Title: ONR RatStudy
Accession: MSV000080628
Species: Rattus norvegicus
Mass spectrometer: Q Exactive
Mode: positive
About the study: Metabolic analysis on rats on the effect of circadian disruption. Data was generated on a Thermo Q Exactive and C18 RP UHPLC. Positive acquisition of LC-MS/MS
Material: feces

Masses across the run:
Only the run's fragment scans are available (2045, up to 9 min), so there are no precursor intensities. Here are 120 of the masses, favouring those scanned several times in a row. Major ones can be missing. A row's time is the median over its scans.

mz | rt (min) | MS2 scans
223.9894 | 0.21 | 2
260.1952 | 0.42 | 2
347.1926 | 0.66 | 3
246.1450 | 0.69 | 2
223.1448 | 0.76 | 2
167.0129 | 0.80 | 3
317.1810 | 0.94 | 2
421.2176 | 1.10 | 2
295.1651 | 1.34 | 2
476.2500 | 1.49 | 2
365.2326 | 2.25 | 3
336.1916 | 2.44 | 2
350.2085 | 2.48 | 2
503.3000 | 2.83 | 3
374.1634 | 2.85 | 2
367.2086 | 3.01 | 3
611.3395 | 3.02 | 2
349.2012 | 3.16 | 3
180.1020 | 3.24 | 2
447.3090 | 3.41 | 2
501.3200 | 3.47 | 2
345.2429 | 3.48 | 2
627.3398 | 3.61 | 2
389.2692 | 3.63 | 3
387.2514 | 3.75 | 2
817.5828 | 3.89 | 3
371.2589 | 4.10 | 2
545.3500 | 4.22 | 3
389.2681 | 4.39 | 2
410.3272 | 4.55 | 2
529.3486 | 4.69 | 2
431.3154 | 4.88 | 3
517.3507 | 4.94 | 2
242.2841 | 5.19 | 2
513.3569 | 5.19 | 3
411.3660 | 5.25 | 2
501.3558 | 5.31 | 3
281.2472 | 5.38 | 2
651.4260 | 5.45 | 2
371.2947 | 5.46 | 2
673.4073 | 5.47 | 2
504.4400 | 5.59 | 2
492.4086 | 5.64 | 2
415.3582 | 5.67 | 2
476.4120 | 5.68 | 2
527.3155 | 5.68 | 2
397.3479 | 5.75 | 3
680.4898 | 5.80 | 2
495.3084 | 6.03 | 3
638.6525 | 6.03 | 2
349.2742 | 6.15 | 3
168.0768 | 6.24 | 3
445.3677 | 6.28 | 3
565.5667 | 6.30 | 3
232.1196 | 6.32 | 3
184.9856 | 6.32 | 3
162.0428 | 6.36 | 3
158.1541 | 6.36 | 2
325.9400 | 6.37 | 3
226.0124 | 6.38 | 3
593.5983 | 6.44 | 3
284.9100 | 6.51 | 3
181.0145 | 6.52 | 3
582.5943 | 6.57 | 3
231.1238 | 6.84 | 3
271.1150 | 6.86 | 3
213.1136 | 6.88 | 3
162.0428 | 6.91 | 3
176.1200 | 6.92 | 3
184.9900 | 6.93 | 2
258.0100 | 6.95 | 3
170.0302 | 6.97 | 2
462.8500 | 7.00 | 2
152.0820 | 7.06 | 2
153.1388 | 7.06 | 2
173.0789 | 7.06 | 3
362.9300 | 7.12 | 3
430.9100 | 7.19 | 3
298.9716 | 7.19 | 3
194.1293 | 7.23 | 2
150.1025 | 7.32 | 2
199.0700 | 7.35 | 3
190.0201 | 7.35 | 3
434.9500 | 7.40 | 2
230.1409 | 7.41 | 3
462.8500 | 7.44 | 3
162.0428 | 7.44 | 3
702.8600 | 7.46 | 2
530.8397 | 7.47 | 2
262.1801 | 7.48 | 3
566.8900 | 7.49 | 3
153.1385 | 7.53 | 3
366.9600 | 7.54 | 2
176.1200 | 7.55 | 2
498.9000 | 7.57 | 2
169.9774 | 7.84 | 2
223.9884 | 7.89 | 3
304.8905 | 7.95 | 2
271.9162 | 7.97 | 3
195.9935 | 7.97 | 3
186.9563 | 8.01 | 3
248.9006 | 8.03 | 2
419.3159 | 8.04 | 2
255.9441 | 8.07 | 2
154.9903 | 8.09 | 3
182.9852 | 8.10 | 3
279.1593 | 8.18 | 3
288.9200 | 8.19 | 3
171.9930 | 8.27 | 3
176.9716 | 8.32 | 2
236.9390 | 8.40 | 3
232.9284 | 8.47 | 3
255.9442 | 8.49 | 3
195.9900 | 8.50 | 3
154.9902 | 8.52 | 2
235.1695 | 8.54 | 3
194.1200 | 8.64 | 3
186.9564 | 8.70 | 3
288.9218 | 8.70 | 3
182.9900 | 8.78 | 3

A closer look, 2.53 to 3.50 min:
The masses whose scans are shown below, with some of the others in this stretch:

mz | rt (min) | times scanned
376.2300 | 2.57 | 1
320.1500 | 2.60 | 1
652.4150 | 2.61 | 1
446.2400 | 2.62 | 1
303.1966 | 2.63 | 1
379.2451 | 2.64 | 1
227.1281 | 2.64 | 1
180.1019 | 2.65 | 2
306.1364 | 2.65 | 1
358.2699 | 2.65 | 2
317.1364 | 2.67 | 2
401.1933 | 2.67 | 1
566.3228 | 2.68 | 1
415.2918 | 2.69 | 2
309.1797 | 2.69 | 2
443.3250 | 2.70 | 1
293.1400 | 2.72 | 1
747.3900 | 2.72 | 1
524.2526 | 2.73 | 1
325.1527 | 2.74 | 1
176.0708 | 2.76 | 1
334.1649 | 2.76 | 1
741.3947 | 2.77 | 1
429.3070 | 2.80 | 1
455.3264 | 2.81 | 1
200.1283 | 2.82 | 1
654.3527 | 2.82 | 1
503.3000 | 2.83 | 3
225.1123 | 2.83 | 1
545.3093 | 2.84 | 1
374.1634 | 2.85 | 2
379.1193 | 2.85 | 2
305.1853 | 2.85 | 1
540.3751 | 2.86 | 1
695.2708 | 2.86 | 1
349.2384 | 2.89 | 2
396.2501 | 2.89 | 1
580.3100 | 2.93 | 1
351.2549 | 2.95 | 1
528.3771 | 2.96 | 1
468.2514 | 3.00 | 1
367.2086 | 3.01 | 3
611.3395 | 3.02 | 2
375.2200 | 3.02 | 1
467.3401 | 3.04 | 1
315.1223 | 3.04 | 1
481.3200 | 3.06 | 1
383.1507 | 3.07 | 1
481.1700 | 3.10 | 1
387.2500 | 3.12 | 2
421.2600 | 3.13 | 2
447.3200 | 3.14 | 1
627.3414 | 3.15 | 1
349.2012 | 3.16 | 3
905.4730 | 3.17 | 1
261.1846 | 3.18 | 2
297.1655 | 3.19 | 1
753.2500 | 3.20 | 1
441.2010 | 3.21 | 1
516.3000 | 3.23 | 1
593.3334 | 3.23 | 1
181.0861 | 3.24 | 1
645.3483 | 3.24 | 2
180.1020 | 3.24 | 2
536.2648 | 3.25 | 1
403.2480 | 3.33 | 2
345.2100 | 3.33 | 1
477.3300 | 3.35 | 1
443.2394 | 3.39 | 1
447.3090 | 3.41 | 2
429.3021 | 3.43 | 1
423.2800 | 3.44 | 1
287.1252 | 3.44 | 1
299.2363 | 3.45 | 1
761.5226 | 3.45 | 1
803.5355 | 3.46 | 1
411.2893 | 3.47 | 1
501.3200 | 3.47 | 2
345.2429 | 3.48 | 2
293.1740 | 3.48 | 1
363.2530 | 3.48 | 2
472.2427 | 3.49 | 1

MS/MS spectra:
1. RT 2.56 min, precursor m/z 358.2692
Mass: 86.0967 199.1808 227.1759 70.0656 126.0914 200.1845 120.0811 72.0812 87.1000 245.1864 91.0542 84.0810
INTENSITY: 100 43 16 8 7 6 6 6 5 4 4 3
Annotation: Likely formula C18H35N3O4 ([M+H]+, ion C18H36N3O4+). Confidence 0.97.
Fragment ions: 245.1864 C12H25N2O3+ | 227.1759 C12H23N2O2+ | 199.1808 C11H23N2O+ | 126.0914 C7H12NO+ | 120.0811 C8H10N+ | 86.0967 C5H12N+ | 72.0812 C4H10N+ | 70.0656 C4H8N+
Chance of each structure for C18H35N3O4 [M+H]+: Leu-leu-leu, CC(C)CC(N)C(=O)NC(CC(C)C)C(=O)NC(CC(C)C)C(=O)O 15% | Ile-Ile-Ile, CCC(C)C(N)C(=O)NC(C(=O)NC(C(=O)O)C(C)CC)C(C)CC 4% | other 81%

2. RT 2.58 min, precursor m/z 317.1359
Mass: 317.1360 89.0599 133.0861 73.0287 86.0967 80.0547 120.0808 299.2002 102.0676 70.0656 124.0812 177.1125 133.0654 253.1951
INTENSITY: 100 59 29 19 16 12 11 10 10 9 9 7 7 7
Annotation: Tentative composition C13H21N2O7+. This spectrum alone may not be enough to confirm it. Confidence 0.52.
Fragment ions: 317.1360 C13H21N2O7+ precursor | 177.1125 C8H17O4+ | 133.0861 C6H13O3+ | 133.0654 C9H9O+ | 120.0808 C8H10N+ | 89.0599 C4H9O2+ | 86.0967 C5H12N+ | 73.0287 C3H5O2+ | 70.0656 C4H8N+

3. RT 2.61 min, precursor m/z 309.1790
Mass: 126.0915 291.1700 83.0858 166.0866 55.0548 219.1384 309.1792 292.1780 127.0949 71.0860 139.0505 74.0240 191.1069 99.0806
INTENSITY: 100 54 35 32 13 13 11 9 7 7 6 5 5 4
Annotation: Low-mass fragments fit 83.0858 C6H11+, 74.0240 C2H4NO2+, 71.0860 C5H11+, 55.0548 C4H7+. Ranked ion formulas (unconfirmed): C14H26N2NaO4+, score 0.21.

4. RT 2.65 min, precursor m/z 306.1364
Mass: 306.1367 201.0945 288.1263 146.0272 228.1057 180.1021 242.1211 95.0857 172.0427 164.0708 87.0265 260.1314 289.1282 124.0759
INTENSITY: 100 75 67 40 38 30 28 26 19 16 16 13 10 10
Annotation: Likely formula C13H23NO5S ([M+H]+, ion C13H24NO5S+). Confidence 0.96. Likely class: Carboxylic acids and derivatives.
Fragment ions: 306.1367 C13H24NO5S+ precursor | 288.1263 C13H22NO4S+ loss of H2O | 260.1314 C12H22NO3S+ loss of CH2O2 | 242.1211 C12H20NO2S+ loss of CH2O2 + H2O | 228.1057 C11H18NO2S+ loss of C2H6O3 | 201.0945 C10H17O2S+ | 180.1021 C10H14NO2+ | 172.0427 C7H10NO2S+ | 164.0708 C9H10NO2+ | 146.0272 C5H8NO2S+ | 124.0759 C7H10NO+ | 95.0857 C7H11+ | 87.0265 C4H7S+

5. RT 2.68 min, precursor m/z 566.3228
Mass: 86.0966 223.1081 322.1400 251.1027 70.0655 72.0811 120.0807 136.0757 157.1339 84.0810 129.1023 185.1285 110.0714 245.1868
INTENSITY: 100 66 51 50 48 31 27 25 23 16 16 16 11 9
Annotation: Low-mass fragments fit 120.0807 C8H10N+, 86.0966 C5H12N+, 84.0810 C5H10N+, 72.0811 C4H10N+, 70.0655 C4H8N+. Possible markers: 120.0807 (phenylalanine immonium), 86.0966 (leucine or isoleucine immonium), 84.0810 (lysine or pipecolate immonium).

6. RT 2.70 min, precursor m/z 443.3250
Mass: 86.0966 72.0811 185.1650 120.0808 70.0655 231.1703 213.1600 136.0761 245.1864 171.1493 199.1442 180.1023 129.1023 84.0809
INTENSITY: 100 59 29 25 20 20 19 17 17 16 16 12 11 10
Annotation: Likely formula C22H42N4O5 ([M+H]+, ion C22H43N4O5+). Confidence 0.98. Likely class: Polypeptides.
Fragment ions: 245.1864 C12H25N2O3+ | 231.1703 C11H23N2O3+ | 213.1600 C11H21N2O2+ | 199.1442 C10H19N2O2+ | 185.1650 C10H21N2O+ | 180.1023 C10H14NO2+ | 171.1493 C9H19N2O+ | 136.0761 C8H10NO+ | 129.1023 C6H13N2O+ | 120.0808 C8H10N+ | 86.0966 C5H12N+ | 84.0809 C5H10N+ | 72.0811 C4H10N+ | 70.0655 C4H8N+

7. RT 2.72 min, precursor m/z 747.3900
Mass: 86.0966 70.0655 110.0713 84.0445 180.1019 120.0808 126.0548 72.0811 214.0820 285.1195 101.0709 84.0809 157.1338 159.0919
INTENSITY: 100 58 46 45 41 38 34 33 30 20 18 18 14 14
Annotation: The ion is best explained as C30H59N4O17+.
Fragment ions: 214.0820 C8H12N3O4+ | 180.1019 C10H14NO2+ | 159.0919 C10H11N2+ | 157.1338 C8H17N2O+ | 126.0548 C6H8NO2+ | 120.0808 C8H10N+ | 110.0713 C5H8N3+ | 101.0709 C4H9N2O+ | 86.0966 C5H12N+ | 84.0809 C5H10N+ | 84.0445 C4H6NO+ | 72.0811 C4H10N+ | 70.0655 C4H8N+

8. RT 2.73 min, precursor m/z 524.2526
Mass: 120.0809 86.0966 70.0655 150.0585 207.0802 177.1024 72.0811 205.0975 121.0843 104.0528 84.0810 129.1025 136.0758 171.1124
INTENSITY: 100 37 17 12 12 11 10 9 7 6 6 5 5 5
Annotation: Likely formula C24H37N5O6S ([M+H]+, ion C24H38N5O6S+). Confidence 0.98.
Fragment ions: 205.0975 C11H13N2O2+ | 177.1024 C10H13N2O+ | 171.1124 C8H15N2O2+ | 150.0585 C5H12NO2S+ | 136.0758 C8H10NO+ | 129.1025 C6H13N2O+ | 120.0809 C8H10N+ | 104.0528 C4H10NS+ | 86.0966 C5H12N+ | 84.0810 C5H10N+ | 72.0811 C4H10N+ | 70.0655 C4H8N+

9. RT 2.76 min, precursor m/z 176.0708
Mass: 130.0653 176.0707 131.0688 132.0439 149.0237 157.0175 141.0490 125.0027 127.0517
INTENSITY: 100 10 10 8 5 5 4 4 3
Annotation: Likely formula C10H9NO2 ([M+H]+, ion C10H10NO2+). Confidence 0.99.
Fragment ions: 176.0707 C10H10NO2+ precursor | 132.0439 C8H6NO+ loss of C2H4O | 130.0653 C9H8N+ loss of CH2O2
Chance of each structure for C10H9NO2 [M+H]+: Indole-3-acetic acid, O=C(O)Cc1c[nH]c2ccccc12 38% | 1,4-dihydroquinoline-4-carboxylic acid, O=C(O)C1C=CNc2ccccc21 4% | 2-(1H-isoindol-1-yl)acetic acid, O=C(O)CC1N=Cc2ccccc21 4% | other 54%

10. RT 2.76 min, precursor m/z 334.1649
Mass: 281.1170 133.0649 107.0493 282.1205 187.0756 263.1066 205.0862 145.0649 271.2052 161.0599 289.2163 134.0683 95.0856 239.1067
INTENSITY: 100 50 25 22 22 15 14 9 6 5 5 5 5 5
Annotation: Likely formula C18H20O5 ([M+NH4]+, ion C18H24NO5+). Confidence 0.98.
Fragment ions: 281.1170 C18H17O3+ loss of 2 H2O + NH3 | 263.1066 C18H15O2+ | 239.1067 C16H15O2+ | 205.0862 C12H13O3+ | 187.0756 C12H11O2+ | 161.0599 C10H9O2+ | 145.0649 C10H9O+ | 133.0649 C9H9O+ | 107.0493 C7H7O+ | 95.0856 C7H11+

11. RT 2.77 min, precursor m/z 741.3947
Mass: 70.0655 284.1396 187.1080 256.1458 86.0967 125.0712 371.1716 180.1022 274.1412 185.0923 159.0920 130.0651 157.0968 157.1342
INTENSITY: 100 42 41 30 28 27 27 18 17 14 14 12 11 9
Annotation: Likely formula C36H52N8O9 ([M+H]+, ion C36H53N8O9+). Confidence 0.98. Likely class: Polypeptides.
Fragment ions: 284.1396 C16H18N3O2+ | 256.1458 C15H18N3O+ | 187.1080 C8H15N2O3+ | 185.0923 C8H13N2O3+ | 180.1022 C10H14NO2+ | 159.0920 C10H11N2+ | 157.1342 C8H17N2O+ | 157.0968 C7H13N2O2+ | 130.0651 C9H8N+ | 125.0712 C6H9N2O+ | 86.0967 C5H12N+ | 70.0655 C4H8N+

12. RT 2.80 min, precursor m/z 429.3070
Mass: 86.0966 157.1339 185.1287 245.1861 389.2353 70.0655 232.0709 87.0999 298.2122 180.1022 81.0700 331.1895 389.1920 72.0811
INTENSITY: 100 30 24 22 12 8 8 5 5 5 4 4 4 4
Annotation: Likely formula C21H40N4O5 ([M+H]+, ion C21H41N4O5+). Confidence 0.96.
Fragment ions: 298.2122 C15H28N3O3+ | 245.1861 C12H25N2O3+ | 185.1287 C9H17N2O2+ | 180.1022 C10H14NO2+ | 157.1339 C8H17N2O+ | 86.0966 C5H12N+ | 81.0700 C6H9+ | 72.0811 C4H10N+ | 70.0655 C4H8N+

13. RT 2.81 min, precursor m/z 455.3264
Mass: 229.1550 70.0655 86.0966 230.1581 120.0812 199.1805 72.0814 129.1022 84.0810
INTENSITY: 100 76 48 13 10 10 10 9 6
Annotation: Composition C23H43N4O5+; not identified further. Confidence 1.00. Likely class: Polypeptides.
Fragment ions: 229.1550 C11H21N2O3+ | 199.1805 C11H23N2O+ | 129.1022 C6H13N2O+ | 120.0812 C8H10N+ | 86.0966 C5H12N+ | 84.0810 C5H10N+ | 72.0814 C4H10N+ | 70.0655 C4H8N+

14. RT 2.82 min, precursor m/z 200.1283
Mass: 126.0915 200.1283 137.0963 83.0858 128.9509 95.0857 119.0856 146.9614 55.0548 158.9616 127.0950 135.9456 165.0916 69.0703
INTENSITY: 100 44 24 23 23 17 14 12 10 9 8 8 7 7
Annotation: Likely formula C10H17NO3 ([M+H]+, ion C10H18NO3+). Confidence 0.94.
Fragment ions: 200.1283 C10H18NO3+ precursor | 165.0916 C10H13O2+ loss of H2O + NH3 | 137.0963 C9H13O+ loss of CH5NO2 | 126.0915 C7H12NO+ loss of C3H6O2 | 119.0856 C9H11+ | 95.0857 C7H11+ | 83.0858 C6H11+ | 69.0703 C5H9+ | 55.0548 C4H7+

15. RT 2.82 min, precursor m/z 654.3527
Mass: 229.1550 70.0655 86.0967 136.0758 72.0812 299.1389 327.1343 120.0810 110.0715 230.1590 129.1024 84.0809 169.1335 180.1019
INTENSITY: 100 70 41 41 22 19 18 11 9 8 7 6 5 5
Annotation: [M+H]+ of C34H47N5O8; a weak lead is CC(C)CC(NC(=O)C1CCCN1C(=O)C(NC(=O)C(Cc1ccc(O)cc1)NC(=O)C(N)Cc1ccc(O)cc1)C(C)C)C(=O)O or something close to it. Confidence 0.52.
Fragment ions: 327.1343 C18H19N2O4+ | 299.1389 C17H19N2O3+ | 229.1550 C11H21N2O3+ | 180.1019 C10H14NO2+ | 169.1335 C9H17N2O+ | 136.0758 C8H10NO+ | 129.1024 C6H13N2O+ | 120.0810 C8H10N+ | 110.0715 C5H8N3+ | 86.0967 C5H12N+ | 84.0809 C5H10N+ | 72.0812 C4H10N+ | 70.0655 C4H8N+
Chance of each structure for C34H47N5O8 [M+H]+: CC(C)CC(NC(=O)C1CCCN1C(=O)C(NC(=O)C(Cc1ccc(O)cc1)NC(=O)C(N)Cc1ccc(O)cc1)C(C)C)C(=O)O 22% | CCC(C)C(NC(=O)C1CCCN1C(=O)C(NC(=O)C(Cc1ccc(O)cc1)NC(=O)C(N)Cc1ccc(O)cc1)C(C)C)C(=O)O (in silico) 9% | other 69%

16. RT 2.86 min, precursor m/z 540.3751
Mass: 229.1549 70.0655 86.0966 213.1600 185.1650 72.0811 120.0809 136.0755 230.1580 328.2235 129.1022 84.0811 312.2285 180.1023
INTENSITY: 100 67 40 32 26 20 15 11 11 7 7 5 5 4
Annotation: Likely formula C27H49N5O6 ([M+H]+, ion C27H50N5O6+). Confidence 0.99.
Fragment ions: 328.2235 C16H30N3O4+ | 312.2285 C16H30N3O3+ | 229.1549 C11H21N2O3+ | 213.1600 C11H21N2O2+ | 185.1650 C10H21N2O+ | 136.0755 C8H10NO+ | 129.1022 C6H13N2O+ | 120.0809 C8H10N+ | 86.0966 C5H12N+ | 84.0811 C5H10N+ | 72.0811 C4H10N+ | 70.0655 C4H8N+

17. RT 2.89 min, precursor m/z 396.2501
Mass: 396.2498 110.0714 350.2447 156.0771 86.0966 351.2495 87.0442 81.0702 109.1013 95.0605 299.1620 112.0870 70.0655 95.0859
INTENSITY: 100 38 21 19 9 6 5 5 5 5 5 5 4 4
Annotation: Likely formula C20H33N3O5 ([M+H]+, ion C20H34N3O5+). Confidence 0.92. Likely class: Carboxylic acids and derivatives.
Fragment ions: 396.2498 C20H34N3O5+ precursor | 350.2447 C19H32N3O3+ loss of CH2O2 | 299.1620 C14H23N2O5+ loss of C6H11N | 156.0771 C6H10N3O2+ | 112.0870 C5H10N3+ | 110.0714 C5H8N3+ | 109.1013 C8H13+ | 95.0859 C7H11+ | 95.0605 C5H7N2+ | 87.0442 C4H7O2+ | 86.0966 C5H12N+ | 81.0702 C6H9+ | 70.0655 C4H8N+
Chance of each structure for C20H33N3O5 [M+H]+: O=C(O)CCCCCCCCCCCCC(=O)NC(Cc1cnc[nH]1)C(=O)O (in silico) 15% | CCCCCCCCCCOC(=O)CCC(=O)NC(Cc1cnc[nH]1)C(=O)O (in silico) 3% | other 82%

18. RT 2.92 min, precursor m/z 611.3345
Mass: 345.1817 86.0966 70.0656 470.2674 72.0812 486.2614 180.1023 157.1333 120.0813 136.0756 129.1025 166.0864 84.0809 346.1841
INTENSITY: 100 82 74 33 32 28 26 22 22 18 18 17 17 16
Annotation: Low-mass fragments fit 120.0813 C8H10N+, 86.0966 C5H12N+, 84.0809 C5H10N+, 72.0812 C4H10N+, 70.0656 C4H8N+. Possible markers: 120.0813 (phenylalanine immonium), 86.0966 (leucine or isoleucine immonium), 84.0809 (lysine or pipecolate immonium).

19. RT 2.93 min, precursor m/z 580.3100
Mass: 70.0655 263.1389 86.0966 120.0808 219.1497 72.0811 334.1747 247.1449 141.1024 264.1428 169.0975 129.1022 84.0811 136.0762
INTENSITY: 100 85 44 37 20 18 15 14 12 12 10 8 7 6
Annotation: Likely formula C31H41N5O6 ([M+H]+, ion C31H42N5O6+). Confidence 0.97. Likely class: Polypeptides.
Fragment ions: 334.1747 C17H24N3O4+ | 263.1389 C14H19N2O3+ | 247.1449 C14H19N2O2+ | 219.1497 C13H19N2O+ | 169.0975 C8H13N2O2+ | 141.1024 C7H13N2O+ | 136.0762 C8H10NO+ | 129.1022 C6H13N2O+ | 120.0808 C8H10N+ | 86.0966 C5H12N+ | 84.0811 C5H10N+ | 72.0811 C4H10N+ | 70.0655 C4H8N+
Chance of each structure for C31H41N5O6 [M+H]+: CC(NC(=O)C(NC(=O)C(N)Cc1ccccc1)C(C)C)C(=O)N1CCCC1C(=O)NC(Cc1ccccc1)C(=O)O (in silico) 20% | other 80%

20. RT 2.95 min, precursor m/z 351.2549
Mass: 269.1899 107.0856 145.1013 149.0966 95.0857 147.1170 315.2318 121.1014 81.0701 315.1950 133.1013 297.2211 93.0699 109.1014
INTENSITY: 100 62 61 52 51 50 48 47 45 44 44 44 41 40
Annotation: Low-mass fragments fit 149.0966 C10H13O+, 147.1170 C11H15+, 145.1013 C11H13+, 133.1013 C10H13+, 121.1014 C9H13+, 109.1014 C8H13+, 107.0856 C8H11+, 95.0857 C7H11+, 93.0699 C7H9+, 81.0701 C6H9+. Ranked ion formulas (unconfirmed): C22H31N4+, score 0.12.

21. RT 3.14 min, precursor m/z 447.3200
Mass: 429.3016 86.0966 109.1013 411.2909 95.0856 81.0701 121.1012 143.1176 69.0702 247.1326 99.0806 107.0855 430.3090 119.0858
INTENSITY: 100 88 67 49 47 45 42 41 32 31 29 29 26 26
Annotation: Low-mass fragments fit 121.1012 C9H13+, 119.0858 C9H11+, 109.1013 C8H13+, 107.0855 C8H11+, 95.0856 C7H11+, 86.0966 C5H12N+, 81.0701 C6H9+, 69.0702 C5H9+. Possible markers: 86.0966 (leucine or isoleucine immonium).

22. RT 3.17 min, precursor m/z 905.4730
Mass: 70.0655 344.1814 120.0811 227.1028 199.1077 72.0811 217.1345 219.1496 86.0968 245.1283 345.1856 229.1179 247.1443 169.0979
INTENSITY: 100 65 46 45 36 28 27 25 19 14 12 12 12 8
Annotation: [M+H]+ of C46H64N8O11; probably CC(NC(=O)C(NC(=O)C(N)Cc1ccccc1)C(C)C)C(=O)N1CCCC1C(=O)NC(Cc1ccccc1)C(=O)N1CCCC1C(=O)NC(CCC(=O)O)C(=O)NC(C(=O)O)C(C)C or a near isomer. Confidence 0.73.
Fragment ions: 247.1443 C14H19N2O2+ | 245.1283 C14H17N2O2+ | 229.1179 C10H17N2O4+ | 219.1496 C13H19N2O+ | 217.1345 C13H17N2O+ | 199.1077 C9H15N2O3+ | 169.0979 C8H13N2O2+ | 120.0811 C8H10N+ | 86.0968 C5H12N+ | 72.0811 C4H10N+ | 70.0655 C4H8N+

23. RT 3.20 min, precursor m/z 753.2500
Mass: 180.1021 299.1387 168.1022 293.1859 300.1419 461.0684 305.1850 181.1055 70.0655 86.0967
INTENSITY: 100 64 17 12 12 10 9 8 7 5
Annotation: Low-mass fragments fit 86.0967 C5H12N+, 70.0655 C4H8N+.

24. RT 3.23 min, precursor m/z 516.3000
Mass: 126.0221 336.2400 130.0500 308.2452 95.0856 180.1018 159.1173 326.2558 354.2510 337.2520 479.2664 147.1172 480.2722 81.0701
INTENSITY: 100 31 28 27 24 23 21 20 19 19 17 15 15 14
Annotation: [M+H]+ of C26H45NO7S; a weak lead is Taurocholic acid, CC(CCC(=O)NCCS(=O)(=O)O)C1CCC2C3C(O)CC4CC(O)CCC4(C)C3CC(O)C12C or something close to it. Confidence 0.57. Likely class: Steroids and steroid derivatives.
Fragment ions: 354.2510 C16H36NO7+ | 337.2520 C24H33O+ | 336.2400 C16H34NO6+ | 308.2452 C15H34NO5+ | 180.1018 C10H14NO2+ | 159.1173 C12H15+ | 147.1172 C11H15+ | 130.0500 C5H8NO3+ | 126.0221 C2H8NO3S+ | 95.0856 C7H11+ | 81.0701 C6H9+

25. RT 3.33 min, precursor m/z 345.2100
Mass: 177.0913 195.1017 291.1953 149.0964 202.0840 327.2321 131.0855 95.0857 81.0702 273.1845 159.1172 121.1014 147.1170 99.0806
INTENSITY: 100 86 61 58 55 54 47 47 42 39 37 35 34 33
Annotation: Low-mass fragments fit 159.1172 C12H15+, 147.1170 C11H15+, 131.0855 C10H11+, 121.1014 C9H13+, 95.0857 C7H11+, 81.0702 C6H9+.

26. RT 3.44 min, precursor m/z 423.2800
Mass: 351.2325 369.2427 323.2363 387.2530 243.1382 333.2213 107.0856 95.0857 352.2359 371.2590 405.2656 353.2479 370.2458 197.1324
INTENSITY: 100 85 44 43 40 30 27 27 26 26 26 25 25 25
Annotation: Low-mass fragments fit 107.0856 C8H11+, 95.0857 C7H11+.

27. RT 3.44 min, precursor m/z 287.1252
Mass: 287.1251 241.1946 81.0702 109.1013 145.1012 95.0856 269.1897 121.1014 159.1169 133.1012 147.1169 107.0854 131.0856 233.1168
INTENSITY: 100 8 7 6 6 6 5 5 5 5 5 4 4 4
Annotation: Likely formula C15H20O4 ([M+Na]+, ion C15H20NaO4+). Confidence 0.71.
Fragment ions: 287.1251 C15H20NaO4+ precursor | 233.1168 C14H17O3+ loss of CH3NaO | 159.1169 C12H15+ | 147.1169 C11H15+ | 145.1012 C11H13+ | 133.1012 C10H13+ | 131.0856 C10H11+ | 121.1014 C9H13+ | 109.1013 C8H13+ | 107.0854 C8H11+ | 95.0856 C7H11+ | 81.0702 C6H9+

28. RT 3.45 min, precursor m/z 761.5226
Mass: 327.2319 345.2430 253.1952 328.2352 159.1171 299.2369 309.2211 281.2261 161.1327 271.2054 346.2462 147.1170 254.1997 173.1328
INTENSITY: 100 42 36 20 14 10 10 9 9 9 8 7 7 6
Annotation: Tentative composition C44H73O10+. Confidence 0.75.
Fragment ions: 345.2430 C22H33O3+ | 327.2319 C22H31O2+ | 309.2211 C22H29O+ | 299.2369 C21H31O+ | 281.2261 C21H29+ | 271.2054 C19H27O+ | 253.1952 C19H25+ | 173.1328 C13H17+ | 161.1327 C12H17+ | 159.1171 C12H15+ | 147.1170 C11H15+

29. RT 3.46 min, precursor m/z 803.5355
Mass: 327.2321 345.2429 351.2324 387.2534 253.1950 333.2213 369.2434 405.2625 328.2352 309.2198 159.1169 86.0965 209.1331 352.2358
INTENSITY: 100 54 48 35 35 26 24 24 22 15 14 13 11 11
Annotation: Low-mass fragments fit 159.1169 C12H15+, 86.0965 C5H12N+.

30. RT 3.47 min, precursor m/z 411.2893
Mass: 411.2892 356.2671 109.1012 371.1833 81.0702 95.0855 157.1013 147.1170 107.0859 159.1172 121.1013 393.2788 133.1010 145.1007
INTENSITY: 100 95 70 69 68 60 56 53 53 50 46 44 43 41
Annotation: Likely formula C27H42O5 ([M+H-2H2O]+, ion C27H39O3+). Confidence 0.75. Likely class: Steroids and steroid derivatives.
Fragment ions: 411.2892 C27H39O3+ precursor | 393.2788 C27H37O2+ loss of H2O | 159.1172 C12H15+ | 157.1013 C12H13+ | 147.1170 C11H15+ | 145.1007 C11H13+ | 133.1010 C10H13+ | 121.1013 C9H13+ | 109.1012 C8H13+ | 107.0859 C8H11+ | 95.0855 C7H11+ | 81.0702 C6H9+

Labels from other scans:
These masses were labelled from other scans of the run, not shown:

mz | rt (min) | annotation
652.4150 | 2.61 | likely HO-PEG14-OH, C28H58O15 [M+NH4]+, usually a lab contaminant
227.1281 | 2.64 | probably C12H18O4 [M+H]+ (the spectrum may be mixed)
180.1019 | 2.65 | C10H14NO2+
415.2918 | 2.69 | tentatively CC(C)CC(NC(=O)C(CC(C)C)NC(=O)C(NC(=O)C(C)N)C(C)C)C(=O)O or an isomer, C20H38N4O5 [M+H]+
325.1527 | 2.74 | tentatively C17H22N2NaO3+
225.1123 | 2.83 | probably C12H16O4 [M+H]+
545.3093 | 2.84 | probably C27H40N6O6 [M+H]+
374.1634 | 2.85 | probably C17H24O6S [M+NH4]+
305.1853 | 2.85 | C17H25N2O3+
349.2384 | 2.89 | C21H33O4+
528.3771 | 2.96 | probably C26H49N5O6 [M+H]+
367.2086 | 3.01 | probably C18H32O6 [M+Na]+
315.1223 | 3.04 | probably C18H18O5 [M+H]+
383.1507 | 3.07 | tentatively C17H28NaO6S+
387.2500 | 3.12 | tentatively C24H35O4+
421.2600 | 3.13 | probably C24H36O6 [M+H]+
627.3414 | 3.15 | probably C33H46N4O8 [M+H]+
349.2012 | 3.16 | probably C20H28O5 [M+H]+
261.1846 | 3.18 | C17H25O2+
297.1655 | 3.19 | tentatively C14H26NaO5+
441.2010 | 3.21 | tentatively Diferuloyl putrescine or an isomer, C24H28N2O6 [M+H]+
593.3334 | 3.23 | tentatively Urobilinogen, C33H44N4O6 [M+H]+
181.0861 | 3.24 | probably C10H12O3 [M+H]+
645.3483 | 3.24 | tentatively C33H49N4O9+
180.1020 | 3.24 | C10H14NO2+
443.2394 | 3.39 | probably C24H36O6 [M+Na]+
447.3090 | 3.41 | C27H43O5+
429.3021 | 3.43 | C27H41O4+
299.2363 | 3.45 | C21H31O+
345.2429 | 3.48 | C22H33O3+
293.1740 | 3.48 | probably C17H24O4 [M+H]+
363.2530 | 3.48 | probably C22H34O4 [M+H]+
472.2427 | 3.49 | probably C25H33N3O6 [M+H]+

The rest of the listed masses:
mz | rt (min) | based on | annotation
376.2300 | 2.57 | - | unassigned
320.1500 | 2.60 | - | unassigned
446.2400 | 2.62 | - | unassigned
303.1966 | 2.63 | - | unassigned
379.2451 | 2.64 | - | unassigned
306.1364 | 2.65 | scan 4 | probably C13H23NO5S [M+H]+
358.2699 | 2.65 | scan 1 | probably C18H35N3O4 [M+H]+
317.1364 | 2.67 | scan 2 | tentatively C13H21N2O7+
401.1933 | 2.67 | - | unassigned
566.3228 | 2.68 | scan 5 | unassigned
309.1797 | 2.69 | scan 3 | unassigned
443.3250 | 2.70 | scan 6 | probably C22H42N4O5 [M+H]+
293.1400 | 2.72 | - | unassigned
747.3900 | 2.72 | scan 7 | C30H59N4O17+
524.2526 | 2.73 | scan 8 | probably C24H37N5O6S [M+H]+
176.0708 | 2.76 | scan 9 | probably C10H9NO2 [M+H]+
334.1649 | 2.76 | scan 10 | probably C18H20O5 [M+NH4]+
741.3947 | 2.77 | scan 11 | probably C36H52N8O9 [M+H]+
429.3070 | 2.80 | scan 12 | probably C21H40N4O5 [M+H]+
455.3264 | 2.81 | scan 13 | C23H43N4O5+
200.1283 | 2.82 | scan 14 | probably C10H17NO3 [M+H]+
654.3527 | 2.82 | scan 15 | tentatively CC(C)CC(NC(=O)C1CCCN1C(=O)C(NC(=O)C(Cc1ccc(O)cc1)NC(=O)C(N)Cc1ccc(O)cc1)C(C)C)C(=O)O or an isomer, C34H47N5O8 [M+H]+
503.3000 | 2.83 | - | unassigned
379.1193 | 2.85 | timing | probably [M+Na]+ of the molecule that gives 374.1634 (C17H24O6S)
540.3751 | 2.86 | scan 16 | probably C27H49N5O6 [M+H]+
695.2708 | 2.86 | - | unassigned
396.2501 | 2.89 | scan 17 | probably C20H33N3O5 [M+H]+
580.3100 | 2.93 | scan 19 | probably C31H41N5O6 [M+H]+
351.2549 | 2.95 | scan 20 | unassigned
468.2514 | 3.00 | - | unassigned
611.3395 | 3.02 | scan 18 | unassigned
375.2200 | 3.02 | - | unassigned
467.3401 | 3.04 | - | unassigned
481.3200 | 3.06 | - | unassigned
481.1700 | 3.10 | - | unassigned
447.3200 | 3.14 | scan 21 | unassigned
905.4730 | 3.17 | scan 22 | likely CC(NC(=O)C(NC(=O)C(N)Cc1ccccc1)C(C)C)C(=O)N1CCCC1C(=O)NC(Cc1ccccc1)C(=O)N1CCCC1C(=O)NC(CCC(=O)O)C(=O)NC(C(=O)O)C(C)C or an isomer, C46H64N8O11 [M+H]+
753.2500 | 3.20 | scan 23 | unassigned
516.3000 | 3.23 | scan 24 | tentatively Taurocholic acid or an isomer, C26H45NO7S [M+H]+
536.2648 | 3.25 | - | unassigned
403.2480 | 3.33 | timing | probably [M+H-H2O]+ of the molecule that gives 443.2394 (C24H36O6)
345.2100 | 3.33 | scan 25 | unassigned
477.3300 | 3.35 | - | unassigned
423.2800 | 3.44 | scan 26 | unassigned
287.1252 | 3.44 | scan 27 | probably C15H20O4 [M+Na]+
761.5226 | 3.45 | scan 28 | tentatively C44H73O10+
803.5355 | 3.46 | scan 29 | unassigned
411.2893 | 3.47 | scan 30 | probably C27H42O5 [M+H-2H2O]+
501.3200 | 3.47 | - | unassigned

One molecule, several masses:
- At 2.85 min, 2 masses probably come from one molecule, C17H24O6S: 374.1634 [M+NH4]+ and 379.1193 [M+Na]+.
- At 3.39 min, 2 masses probably come from one molecule, C24H36O6: 443.2394 [M+Na]+ and 403.2480 [M+H-H2O]+.